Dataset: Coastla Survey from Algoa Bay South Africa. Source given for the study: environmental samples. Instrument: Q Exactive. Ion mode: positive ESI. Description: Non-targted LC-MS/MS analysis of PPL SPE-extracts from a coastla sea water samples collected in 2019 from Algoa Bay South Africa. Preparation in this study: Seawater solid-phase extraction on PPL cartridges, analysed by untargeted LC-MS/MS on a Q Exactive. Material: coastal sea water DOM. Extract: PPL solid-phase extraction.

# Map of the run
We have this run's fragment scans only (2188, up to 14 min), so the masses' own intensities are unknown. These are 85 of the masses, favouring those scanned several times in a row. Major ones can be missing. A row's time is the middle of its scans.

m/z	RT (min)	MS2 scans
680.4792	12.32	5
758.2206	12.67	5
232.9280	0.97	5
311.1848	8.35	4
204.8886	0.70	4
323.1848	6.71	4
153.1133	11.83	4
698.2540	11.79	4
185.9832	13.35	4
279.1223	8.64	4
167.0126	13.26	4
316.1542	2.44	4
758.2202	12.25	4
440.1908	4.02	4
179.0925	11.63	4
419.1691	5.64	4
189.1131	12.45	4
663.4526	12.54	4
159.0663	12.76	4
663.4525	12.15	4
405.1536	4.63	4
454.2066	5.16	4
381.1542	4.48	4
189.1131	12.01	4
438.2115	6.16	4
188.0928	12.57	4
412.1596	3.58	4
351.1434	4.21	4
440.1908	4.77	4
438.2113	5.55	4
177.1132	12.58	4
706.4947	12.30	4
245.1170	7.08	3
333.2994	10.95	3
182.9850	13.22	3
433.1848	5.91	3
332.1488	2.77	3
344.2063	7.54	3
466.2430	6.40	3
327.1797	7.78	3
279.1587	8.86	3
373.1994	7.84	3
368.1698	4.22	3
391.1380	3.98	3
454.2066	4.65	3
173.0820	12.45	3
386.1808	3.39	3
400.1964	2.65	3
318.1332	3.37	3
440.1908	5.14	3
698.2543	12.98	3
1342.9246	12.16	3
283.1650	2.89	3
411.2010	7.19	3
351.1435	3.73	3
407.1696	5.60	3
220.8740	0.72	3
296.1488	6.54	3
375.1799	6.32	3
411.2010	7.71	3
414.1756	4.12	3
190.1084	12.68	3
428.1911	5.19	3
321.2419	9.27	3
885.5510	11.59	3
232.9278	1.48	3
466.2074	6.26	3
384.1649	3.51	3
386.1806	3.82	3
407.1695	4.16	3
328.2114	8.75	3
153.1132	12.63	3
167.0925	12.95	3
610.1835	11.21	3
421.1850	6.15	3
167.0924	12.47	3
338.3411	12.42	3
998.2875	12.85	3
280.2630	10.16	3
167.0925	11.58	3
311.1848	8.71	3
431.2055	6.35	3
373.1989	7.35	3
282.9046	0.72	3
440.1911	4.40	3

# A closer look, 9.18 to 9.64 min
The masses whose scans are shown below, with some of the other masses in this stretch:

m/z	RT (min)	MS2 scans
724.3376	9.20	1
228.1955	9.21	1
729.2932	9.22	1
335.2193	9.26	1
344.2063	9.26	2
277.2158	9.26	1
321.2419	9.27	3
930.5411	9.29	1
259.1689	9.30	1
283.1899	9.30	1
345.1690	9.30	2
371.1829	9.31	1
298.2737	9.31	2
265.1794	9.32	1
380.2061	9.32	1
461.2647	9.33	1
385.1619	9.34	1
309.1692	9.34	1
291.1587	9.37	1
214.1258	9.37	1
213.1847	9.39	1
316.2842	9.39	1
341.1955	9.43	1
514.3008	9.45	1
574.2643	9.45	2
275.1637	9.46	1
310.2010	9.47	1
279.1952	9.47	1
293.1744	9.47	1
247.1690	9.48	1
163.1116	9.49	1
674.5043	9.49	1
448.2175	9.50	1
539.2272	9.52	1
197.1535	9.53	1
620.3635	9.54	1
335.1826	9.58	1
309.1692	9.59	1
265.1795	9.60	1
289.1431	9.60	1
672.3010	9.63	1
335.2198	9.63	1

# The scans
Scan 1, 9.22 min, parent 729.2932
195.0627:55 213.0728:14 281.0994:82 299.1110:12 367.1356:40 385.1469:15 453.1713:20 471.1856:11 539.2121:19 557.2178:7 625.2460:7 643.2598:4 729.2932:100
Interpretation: Ion C32H50NaO17+, likely [M+Na]+ of C32H50O17; structure open. (p = 0.99).
Peak formulas, by exact mass:
- 729.2932: C32H50NaO17+ precursor
- 625.2460: C28H42NaO14+ loss of C4H8O3
- 385.1469: C16H26NaO9+
- 299.1110: C12H20NaO7+
- 281.0994: C12H18NaO6+
- 213.0728: C8H14NaO5+
- 195.0627: C8H12NaO4+
Possible structures for C32H50O17 [M+Na]+ (probability):
- CC(O)CC(=O)OC(C)CC(=O)OC(C)CC(=O)OC(C)CC(=O)OC(C)CC(=O)OC(C)CC(=O)OC(C)CC(=O)OC(C)CC(=O)O (in silico) (0.23)
- something else (0.77)

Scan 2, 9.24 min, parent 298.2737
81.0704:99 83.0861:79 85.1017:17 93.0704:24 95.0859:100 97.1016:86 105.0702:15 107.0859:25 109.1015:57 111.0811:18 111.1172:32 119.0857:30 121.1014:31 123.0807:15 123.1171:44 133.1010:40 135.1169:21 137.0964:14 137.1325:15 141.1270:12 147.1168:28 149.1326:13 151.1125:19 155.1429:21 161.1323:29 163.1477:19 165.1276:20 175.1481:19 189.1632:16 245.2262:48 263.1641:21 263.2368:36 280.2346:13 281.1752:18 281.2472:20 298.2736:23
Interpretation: Composition C18H36NO2+; not identified further. (p = 1.00).
Peak formulas, by exact mass:
- 298.2736: C18H36NO2+ precursor
- 281.2472: C18H33O2+ loss of NH3
- 263.2368: C18H31O+ loss of H2O + NH3
- 245.2262: C18H29+ loss of 2 H2O + NH3
- 163.1477: C12H19+
- 161.1323: C12H17+
- 155.1429: C10H19O+ loss of C8H17NO
- 151.1125: C10H15O+
- 149.1326: C11H17+
- 147.1168: C11H15+
- 141.1270: C9H17O+ loss of C9H19NO
- 137.1325: C10H17+ loss of C8H19NO2
- 137.0964: C9H13O+
- 135.1169: C10H15+
- 123.1171: C9H15+ loss of C9H21NO2
- 123.0807: C8H11O+
- 121.1014: C9H13+
- 119.0857: C9H11+
- 111.1172: C8H15+ loss of C10H21NO2
- 111.0811: C7H11O+ loss of C11H25NO
- 109.1015: C8H13+ loss of C10H23NO2
- 107.0859: C8H11+
- 105.0702: C8H9+
- 97.1016: C7H13+
- 95.0859: C7H11+
- 93.0704: C7H9+
- 85.1017: C6H13+
- 83.0861: C6H11+
- 81.0704: C6H9+

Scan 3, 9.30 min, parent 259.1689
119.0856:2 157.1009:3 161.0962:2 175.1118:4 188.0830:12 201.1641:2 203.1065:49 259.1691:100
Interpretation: Composition C17H23O2+; not identified further. (p = 1.00).
Peak formulas, by exact mass:
- 259.1691: C17H23O2+ precursor
- 203.1065: C13H15O2+ loss of C4H8
- 201.1641: C15H21+ loss of C2H2O2
- 188.0830: C12H12O2+•
- 175.1118: C12H15O+ loss of C5H8O
- 161.0962: C11H13O+ loss of C6H10O
- 157.1009: C12H13+ loss of C5H10O2
- 119.0856: C9H11+ loss of C8H12O2

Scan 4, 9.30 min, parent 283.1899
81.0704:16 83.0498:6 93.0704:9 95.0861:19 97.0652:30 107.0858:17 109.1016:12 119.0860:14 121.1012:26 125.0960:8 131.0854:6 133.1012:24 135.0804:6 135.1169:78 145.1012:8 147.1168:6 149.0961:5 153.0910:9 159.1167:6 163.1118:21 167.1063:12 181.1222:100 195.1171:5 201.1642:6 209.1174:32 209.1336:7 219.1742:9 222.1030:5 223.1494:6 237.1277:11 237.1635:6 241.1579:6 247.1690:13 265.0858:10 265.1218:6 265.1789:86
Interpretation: Composition C16H27O4+; not identified further. (p = 0.99).
Peak formulas, by exact mass:
- 247.1690: C16H23O2+ loss of 2 H2O
- 219.1742: C15H23O+ loss of CH2O2 + H2O
- 209.1174: C12H17O3+ loss of C4H10O
- 201.1642: C15H21+
- 195.1171: C15H15+
- 181.1222: C11H17O2+ loss of C5H10O2
- 167.1063: C10H15O2+ loss of C6H12O2
- 163.1118: C11H15O+ loss of C5H12O3
- 153.0910: C9H13O2+ loss of C7H14O2
- 149.0961: C10H13O+ loss of C6H14O3
- 147.1168: C11H15+ loss of C5H12O4
- 135.1169: C10H15+ loss of C6H12O4
- 131.0854: C10H11+
- 125.0960: C8H13O+ loss of C8H14O3
- 121.1012: C9H13+ loss of C7H14O4
- 119.0860: C9H11+ loss of C7H16O4
- 109.1016: C8H13+ loss of C8H14O4
- 107.0858: C8H11+ loss of C8H16O4
- 97.0652: C6H9O+ loss of C10H18O3
- 95.0861: C7H11+ loss of C9H16O4
- 93.0704: C7H9+ loss of C9H18O4
- 83.0498: C5H7O+
- 81.0704: C6H9+

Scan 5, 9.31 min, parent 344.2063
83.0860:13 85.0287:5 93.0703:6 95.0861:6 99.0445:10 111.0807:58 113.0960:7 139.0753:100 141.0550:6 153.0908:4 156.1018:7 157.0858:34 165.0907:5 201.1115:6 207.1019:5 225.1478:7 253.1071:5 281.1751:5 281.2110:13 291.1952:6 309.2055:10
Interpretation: Composition C17H30NO6+; not identified further. (p = 0.99).
Peak formulas, by exact mass:
- 281.1751: C16H25O4+ loss of CH5NO2
- 201.1115: C10H17O4+ loss of C7H13NO2
- 165.0907: C10H13O2+ loss of C7H17NO4
- 157.0858: C8H13O3+ loss of C9H17NO3
- 156.1018: C8H14NO2+ loss of C9H16O4
- 153.0908: C9H13O2+ loss of C8H17NO4
- 141.0550: C7H9O3+
- 139.0753: C8H11O2+
- 113.0960: C7H13O+
- 111.0807: C7H11O+
- 99.0445: C5H7O2+
- 95.0861: C7H11+
- 93.0703: C7H9+
- 85.0287: C4H5O2+
- 83.0860: C6H11+

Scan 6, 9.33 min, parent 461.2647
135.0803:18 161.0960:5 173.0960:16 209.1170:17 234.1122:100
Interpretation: Ion C25H37N2O6+, likely [M+NH4]+ of C25H33NO6; structure open. (p = 0.93).
Peak formulas, by exact mass:
- 234.1122: C13H16NO3+
- 209.1170: C12H17O3+
- 173.0960: C12H13O+
- 161.0960: C11H13O+
Possible structures for C25H33NO6 [M+NH4]+ (probability):
- CC(C)OCC(O)COc1ccc(C(C)(C)c2ccc(OCC3CNC(=O)O3)cc2)cc1 (in silico) (0.20)
- something else (0.80)

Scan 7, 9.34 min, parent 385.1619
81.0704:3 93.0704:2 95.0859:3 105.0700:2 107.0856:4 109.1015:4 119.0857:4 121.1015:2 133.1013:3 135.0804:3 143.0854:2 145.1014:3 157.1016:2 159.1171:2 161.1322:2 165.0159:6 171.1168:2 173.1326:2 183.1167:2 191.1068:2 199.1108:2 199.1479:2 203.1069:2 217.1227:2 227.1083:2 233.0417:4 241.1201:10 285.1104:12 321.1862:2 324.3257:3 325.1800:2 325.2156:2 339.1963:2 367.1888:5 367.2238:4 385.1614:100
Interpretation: Ion C20H26NaO6+, likely [M+Na]+ of C20H26O6; structure open. (p = 0.97).
Peak formulas, by exact mass:
- 385.1614: C20H26NaO6+ precursor
- 285.1104: C15H18NaO4+ loss of C5H8O2
- 241.1201: C14H18NaO2+ loss of C6H8O4
- 233.0417: C10H10NaO5+ loss of C10H16O
- 217.1227: C14H17O2+ loss of C6H9NaO4
- 203.1069: C13H15O2+ loss of C7H11NaO4
- 199.1479: C15H19+ loss of C5H7NaO6
- 191.1068: C12H15O2+ loss of C8H11NaO4
- 183.1167: C14H15+
- 173.1326: C13H17+
- 171.1168: C13H15+
- 165.0159: C6H6NaO4+
- 161.1322: C12H17+
- 159.1171: C12H15+
- 157.1016: C12H13+
- 143.0854: C11H11+
- 121.1015: C9H13+
- 119.0857: C9H11+
- 109.1015: C8H13+
- 107.0856: C8H11+
- 105.0700: C8H9+
- 95.0859: C7H11+
- 93.0704: C7H9+
- 81.0704: C6H9+

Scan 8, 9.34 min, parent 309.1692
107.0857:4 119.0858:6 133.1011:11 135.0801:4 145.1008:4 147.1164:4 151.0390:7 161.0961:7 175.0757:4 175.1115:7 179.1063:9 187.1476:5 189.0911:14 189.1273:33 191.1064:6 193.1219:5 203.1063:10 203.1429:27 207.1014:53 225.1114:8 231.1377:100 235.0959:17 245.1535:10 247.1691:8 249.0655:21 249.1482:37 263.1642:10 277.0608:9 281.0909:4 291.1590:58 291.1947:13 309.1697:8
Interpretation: Ion C17H25O5+, likely [M+H]+ of C17H24O5; structure open. (p = 0.84).
Peak formulas, by exact mass:
- 309.1697: C17H25O5+ precursor
- 291.1590: C17H23O4+ loss of H2O
- 263.1642: C16H23O3+ loss of CH2O2
- 249.1482: C15H21O3+ loss of C2H4O2
- 247.1691: C16H23O2+ loss of CH2O3
- 245.1535: C16H21O2+ loss of CH2O2 + H2O
- 235.0959: C13H15O4+ loss of C4H10O
- 231.1377: C15H19O2+ loss of C2H6O3
- 207.1014: C12H15O3+ loss of C5H10O2
- 203.1429: C14H19O+ loss of C3H6O4
- 203.1063: C13H15O2+ loss of C4H10O3
- 193.1219: C12H17O2+ loss of C5H8O3
- 191.1064: C12H15O2+ loss of C5H10O3
- 189.1273: C13H17O+ loss of C4H8O4
- 189.0911: C12H13O2+ loss of C5H12O3
- 187.1476: C14H19+ loss of C3H6O5
- 179.1063: C11H15O2+ loss of C6H10O3
- 175.1115: C12H15O+ loss of C5H10O4
- 175.0757: C11H11O2+ loss of C6H14O3
- 161.0961: C11H13O+ loss of C6H12O4
- 151.0390: C8H7O3+ loss of C9H18O2
- 147.1164: C11H15+ loss of C6H10O5
- 119.0858: C9H11+ loss of C8H14O5
- 107.0857: C8H11+

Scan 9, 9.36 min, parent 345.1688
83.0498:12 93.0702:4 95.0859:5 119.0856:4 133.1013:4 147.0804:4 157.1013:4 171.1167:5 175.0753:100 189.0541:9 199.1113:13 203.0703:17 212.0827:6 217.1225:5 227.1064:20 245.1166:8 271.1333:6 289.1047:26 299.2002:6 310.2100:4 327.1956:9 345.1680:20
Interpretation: Composition C20H25O5+; not identified further. (p = 1.00).
Peak formulas, by exact mass:
- 345.1680: C20H25O5+ precursor
- 271.1333: C17H19O3+ loss of C3H6O2
- 227.1064: C15H15O2+ loss of C5H10O3
- 217.1225: C14H17O2+ loss of C6H8O3
- 203.0703: C12H11O3+ loss of C8H14O2
- 199.1113: C14H15O+ loss of C6H10O4
- 189.0541: C11H9O3+ loss of C9H16O2
- 175.0753: C11H11O2+ loss of C9H14O3
- 171.1167: C13H15+ loss of C7H10O5
- 157.1013: C12H13+ loss of C8H12O5
- 147.0804: C10H11O+ loss of C10H14O4
- 119.0856: C9H11+
- 95.0859: C7H11+
- 93.0702: C7H9+
- 83.0498: C5H7O+

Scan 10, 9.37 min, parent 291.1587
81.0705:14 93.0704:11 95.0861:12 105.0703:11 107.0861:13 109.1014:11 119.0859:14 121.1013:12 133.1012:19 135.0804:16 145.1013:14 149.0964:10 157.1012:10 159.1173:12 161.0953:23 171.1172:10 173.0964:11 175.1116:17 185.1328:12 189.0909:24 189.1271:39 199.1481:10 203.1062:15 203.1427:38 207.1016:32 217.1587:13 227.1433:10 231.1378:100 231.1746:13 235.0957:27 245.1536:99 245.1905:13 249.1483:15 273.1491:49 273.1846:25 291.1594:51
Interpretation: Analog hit: Terrecyclic Acid | C=C1C(=O)CC2C3CCC(C(=O)O)C12CC3(C)C | [M+H]+ | delta +42.0106 | +C2H2O. Formula C17H22O4, [M+H]+. Treat the relationship as a lead only.
Peak formulas, by exact mass:
- 291.1594: C17H23O4+ precursor
- 273.1491: C17H21O3+ loss of H2O
- 249.1483: C15H21O3+ loss of C2H2O
- 245.1536: C16H21O2+ loss of CH2O2
- 231.1378: C15H19O2+ loss of C2H4O2
- 227.1433: C16H19O+ loss of CH2O2 + H2O
- 217.1587: C15H21O+ loss of C2H2O3
- 207.1016: C12H15O3+ loss of C5H8O
- 203.1427: C14H19O+ loss of C3H4O3
- 203.1062: C13H15O2+ loss of C4H8O2
- 189.1271: C13H17O+ loss of C4H6O3
- 189.0909: C12H13O2+ loss of C5H10O2
- 185.1328: C14H17+ loss of C3H6O4
- 175.1116: C12H15O+ loss of C5H8O3
- 173.0964: C12H13O+ loss of C5H10O3
- 171.1172: C13H15+ loss of C4H8O4
- 159.1173: C12H15+ loss of C5H8O4
- 157.1012: C12H13+ loss of C5H10O4
- 149.0964: C10H13O+ loss of C7H10O3
- 121.1013: C9H13+ loss of C8H10O4
- 119.0859: C9H11+ loss of C8H12O4
- 107.0861: C8H11+ loss of C9H12O4
- 105.0703: C8H9+ loss of C9H14O4
- 95.0861: C7H11+ loss of C10H12O4
- 93.0704: C7H9+ loss of C10H14O4

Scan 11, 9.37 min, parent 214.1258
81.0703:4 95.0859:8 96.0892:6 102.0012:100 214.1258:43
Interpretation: Composition C11H20NOS+; not identified further. (p = 1.00).
Peak formulas, by exact mass:
- 214.1258: C11H20NOS+ precursor
- 102.0012: C3H4NOS+ loss of C8H16
- 95.0859: C7H11+ loss of C4H9NOS
- 81.0703: C6H9+ loss of C5H11NOS

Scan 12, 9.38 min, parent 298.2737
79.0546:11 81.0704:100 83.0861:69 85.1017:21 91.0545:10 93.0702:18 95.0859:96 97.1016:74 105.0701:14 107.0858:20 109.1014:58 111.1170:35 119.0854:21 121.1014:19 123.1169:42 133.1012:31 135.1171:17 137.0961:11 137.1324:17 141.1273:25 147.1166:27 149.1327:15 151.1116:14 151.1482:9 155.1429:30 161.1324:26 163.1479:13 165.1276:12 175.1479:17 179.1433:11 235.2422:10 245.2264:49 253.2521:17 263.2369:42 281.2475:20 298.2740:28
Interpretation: Composition C18H36NO2+; not identified further. (p = 1.00).
Peak formulas, by exact mass:
- 298.2740: C18H36NO2+ precursor
- 281.2475: C18H33O2+ loss of NH3
- 263.2369: C18H31O+ loss of H2O + NH3
- 253.2521: C17H33O+ loss of CH3NO
- 245.2264: C18H29+ loss of 2 H2O + NH3
- 235.2422: C17H31+ loss of CH5NO2
- 163.1479: C12H19+
- 161.1324: C12H17+
- 155.1429: C10H19O+ loss of C8H17NO
- 151.1482: C11H19+ loss of C7H17NO2
- 151.1116: C10H15O+
- 149.1327: C11H17+
- 147.1166: C11H15+
- 141.1273: C9H17O+ loss of C9H19NO
- 137.1324: C10H17+ loss of C8H19NO2
- 137.0961: C9H13O+
- 135.1171: C10H15+
- 123.1169: C9H15+ loss of C9H21NO2
- 121.1014: C9H13+
- 119.0854: C9H11+
- 111.1170: C8H15+ loss of C10H21NO2
- 109.1014: C8H13+ loss of C10H23NO2
- 107.0858: C8H11+
- 105.0701: C8H9+
- 97.1016: C7H13+
- 95.0859: C7H11+
- 93.0702: C7H9+
- 91.0545: C7H7+
- 85.1017: C6H13+
- 83.0861: C6H11+
- 81.0704: C6H9+
- 79.0546: C6H7+

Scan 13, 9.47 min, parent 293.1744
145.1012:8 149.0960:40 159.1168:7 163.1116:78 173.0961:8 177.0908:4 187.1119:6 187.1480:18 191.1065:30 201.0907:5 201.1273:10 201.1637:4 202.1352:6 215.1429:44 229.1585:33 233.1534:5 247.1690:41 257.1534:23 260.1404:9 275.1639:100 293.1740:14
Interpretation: Ion C17H25O4+, likely [M+H]+ of C17H24O4; structure open. (p = 0.84).
Peak formulas, by exact mass:
- 293.1740: C17H25O4+ precursor
- 275.1639: C17H23O3+ loss of H2O
- 257.1534: C17H21O2+ loss of 2 H2O
- 247.1690: C16H23O2+ loss of CH2O2
- 233.1534: C15H21O2+ loss of C2H4O2
- 229.1585: C16H21O+ loss of CH2O2 + H2O
- 215.1429: C15H19O+ loss of C2H6O3
- 201.1637: C15H21+ loss of C2H4O4
- 201.1273: C14H17O+ loss of C3H8O3
- 191.1065: C12H15O2+ loss of C5H10O2
- 187.1480: C14H19+ loss of C3H6O4
- 187.1119: C13H15O+ loss of C4H10O3
- 177.0908: C11H13O2+ loss of C6H12O2
- 173.0961: C12H13O+ loss of C5H12O3
- 163.1116: C11H15O+ loss of C6H10O3
- 159.1168: C12H15+ loss of C5H10O4
- 149.0960: C10H13O+ loss of C7H12O3

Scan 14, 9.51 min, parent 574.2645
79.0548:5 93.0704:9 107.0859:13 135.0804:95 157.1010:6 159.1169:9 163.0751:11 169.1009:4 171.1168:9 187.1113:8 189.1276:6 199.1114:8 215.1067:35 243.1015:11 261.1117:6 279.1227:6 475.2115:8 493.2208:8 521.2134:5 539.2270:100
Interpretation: Ion C30H40NO10+, likely [M+NH4]+ of C30H36O10; structure open. (p = 0.77).
Peak formulas, by exact mass:
- 539.2270: C30H35O9+ loss of H2O + NH3
- 475.2115: C29H31O6+
- 279.1227: C15H19O5+
- 261.1117: C15H17O4+
- 243.1015: C15H15O3+
- 215.1067: C14H15O2+
- 199.1114: C14H15O+
- 189.1276: C13H17O+
- 187.1113: C13H15O+
- 171.1168: C13H15+
- 169.1009: C13H13+
- 163.0751: C10H11O2+
- 159.1169: C12H15+
- 157.1010: C12H13+
- 107.0859: C8H11+
- 93.0704: C7H9+
- 79.0548: C6H7+

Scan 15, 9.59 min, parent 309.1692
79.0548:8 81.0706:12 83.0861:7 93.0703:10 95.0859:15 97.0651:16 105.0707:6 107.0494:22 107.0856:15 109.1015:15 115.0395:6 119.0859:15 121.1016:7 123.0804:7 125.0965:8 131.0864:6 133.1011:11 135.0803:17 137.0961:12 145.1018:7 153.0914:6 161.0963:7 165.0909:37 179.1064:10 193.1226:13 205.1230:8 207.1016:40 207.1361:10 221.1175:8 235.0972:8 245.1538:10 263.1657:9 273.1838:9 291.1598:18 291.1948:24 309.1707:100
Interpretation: Composition C17H25O5+; not identified further. (p = 0.99).
Peak formulas, by exact mass:
- 309.1707: C17H25O5+ precursor
- 291.1598: C17H23O4+ loss of H2O
- 245.1538: C16H21O2+ loss of CH2O2 + H2O
- 235.0972: C13H15O4+ loss of C4H10O
- 221.1175: C13H17O3+ loss of C4H8O2
- 207.1016: C12H15O3+ loss of C5H10O2
- 205.1230: C13H17O2+ loss of C4H8O3
- 193.1226: C12H17O2+ loss of C5H8O3
- 179.1064: C11H15O2+ loss of C6H10O3
- 165.0909: C10H13O2+ loss of C7H12O3
- 161.0963: C11H13O+ loss of C6H12O4
- 153.0914: C9H13O2+ loss of C8H12O3
- 137.0961: C9H13O+ loss of C8H12O4
- 131.0864: C10H11+ loss of C7H14O5
- 125.0965: C8H13O+ loss of C9H12O4
- 123.0804: C8H11O+ loss of C9H14O4
- 121.1016: C9H13+ loss of C8H12O5
- 119.0859: C9H11+ loss of C8H14O5
- 115.0395: C5H7O3+ loss of C12H18O2
- 109.1015: C8H13+
- 107.0856: C8H11+
- 107.0494: C7H7O+
- 105.0707: C8H9+
- 97.0651: C6H9O+
- 95.0859: C7H11+
- 93.0703: C7H9+
- 83.0861: C6H11+
- 81.0706: C6H9+
- 79.0548: C6H7+

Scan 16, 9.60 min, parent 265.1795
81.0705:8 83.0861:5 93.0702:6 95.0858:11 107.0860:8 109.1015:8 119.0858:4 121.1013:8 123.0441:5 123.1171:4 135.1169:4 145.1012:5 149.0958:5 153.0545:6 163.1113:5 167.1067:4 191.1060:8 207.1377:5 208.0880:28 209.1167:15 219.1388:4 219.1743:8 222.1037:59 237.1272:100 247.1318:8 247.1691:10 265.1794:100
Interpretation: Composition C16H25O3+; not identified further. Some main peaks are unassigned, so the spectrum may be mixed.

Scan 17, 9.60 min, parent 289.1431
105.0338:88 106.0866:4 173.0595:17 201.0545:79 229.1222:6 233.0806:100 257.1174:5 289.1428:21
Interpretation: Composition C17H21O4+; not identified further. (p = 0.99).
Peak formulas, by exact mass:
- 289.1428: C17H21O4+ precursor
- 257.1174: C16H17O3+ loss of CH4O
- 233.0806: C13H13O4+ loss of C4H8
- 229.1222: C15H17O2+ loss of C2H4O2
- 201.0545: C12H9O3+ loss of C5H12O
- 173.0595: C11H9O2+ loss of C6H12O2
- 105.0338: C7H5O+ loss of C10H16O3

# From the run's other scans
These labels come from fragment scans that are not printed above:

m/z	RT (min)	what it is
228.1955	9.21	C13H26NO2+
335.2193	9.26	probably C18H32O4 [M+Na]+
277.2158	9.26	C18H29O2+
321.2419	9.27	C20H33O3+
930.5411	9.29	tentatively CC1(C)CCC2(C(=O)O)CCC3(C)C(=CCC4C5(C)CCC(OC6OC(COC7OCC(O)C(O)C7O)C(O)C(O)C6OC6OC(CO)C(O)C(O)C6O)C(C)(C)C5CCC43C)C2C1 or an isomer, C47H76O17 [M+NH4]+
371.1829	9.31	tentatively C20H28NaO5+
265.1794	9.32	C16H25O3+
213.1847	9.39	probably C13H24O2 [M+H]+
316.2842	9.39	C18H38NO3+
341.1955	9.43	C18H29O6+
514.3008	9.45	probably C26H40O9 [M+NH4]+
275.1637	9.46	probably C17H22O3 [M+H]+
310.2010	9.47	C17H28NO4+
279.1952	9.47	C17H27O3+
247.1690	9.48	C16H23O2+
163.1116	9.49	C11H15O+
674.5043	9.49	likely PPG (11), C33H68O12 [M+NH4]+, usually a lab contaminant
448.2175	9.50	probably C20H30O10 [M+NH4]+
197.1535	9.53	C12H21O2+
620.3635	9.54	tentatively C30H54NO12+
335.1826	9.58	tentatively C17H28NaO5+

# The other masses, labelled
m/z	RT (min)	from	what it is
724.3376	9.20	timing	probably [M+NH4]+ of the molecule that gives 729.2932 (C32H50O17)
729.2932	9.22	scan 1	probably C32H50O17 [M+Na]+
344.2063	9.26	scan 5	C17H30NO6+
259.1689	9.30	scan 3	C17H23O2+
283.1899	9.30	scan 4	C16H27O4+
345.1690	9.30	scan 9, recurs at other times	C20H25O5+ (perhaps background, or a peak's tail)
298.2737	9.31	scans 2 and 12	C18H36NO2+
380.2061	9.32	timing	probably [M+NH4]+ of the molecule that gives 385.1619 (C20H26O6)
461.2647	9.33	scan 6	probably C25H33NO6 [M+NH4]+
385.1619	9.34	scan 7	probably C20H26O6 [M+Na]+
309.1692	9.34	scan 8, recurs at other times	probably C17H24O5 [M+H]+ (perhaps background, or a peak's tail)
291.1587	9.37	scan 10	probably C17H22O4 [M+H]+
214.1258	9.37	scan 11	C11H20NOS+
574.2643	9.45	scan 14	probably C30H36O10 [M+NH4]+
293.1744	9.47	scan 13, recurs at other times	probably C17H24O4 [M+H]+ (perhaps background, or a peak's tail)
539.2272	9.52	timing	probably [M+H-H2O]+ of the molecule that gives 574.2643 (C30H36O10)
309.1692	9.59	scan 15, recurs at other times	C17H25O5+ (perhaps background, or a peak's tail)
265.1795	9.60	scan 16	probably C16H25O3+ (the spectrum may be mixed)
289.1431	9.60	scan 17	C17H21O4+
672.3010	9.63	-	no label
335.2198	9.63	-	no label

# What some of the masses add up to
- At 9.22 min, 2 masses probably come from one molecule, C32H50O17: 729.2932 [M+Na]+ and 724.3376 [M+NH4]+.
- At 9.34 min, 2 masses probably come from one molecule, C20H26O6: 385.1619 [M+Na]+ and 380.2061 [M+NH4]+.
- At 9.45 min, 2 masses probably come from one molecule, C30H36O10: 574.2643 [M+NH4]+ and 539.2272 [M+H-H2O]+.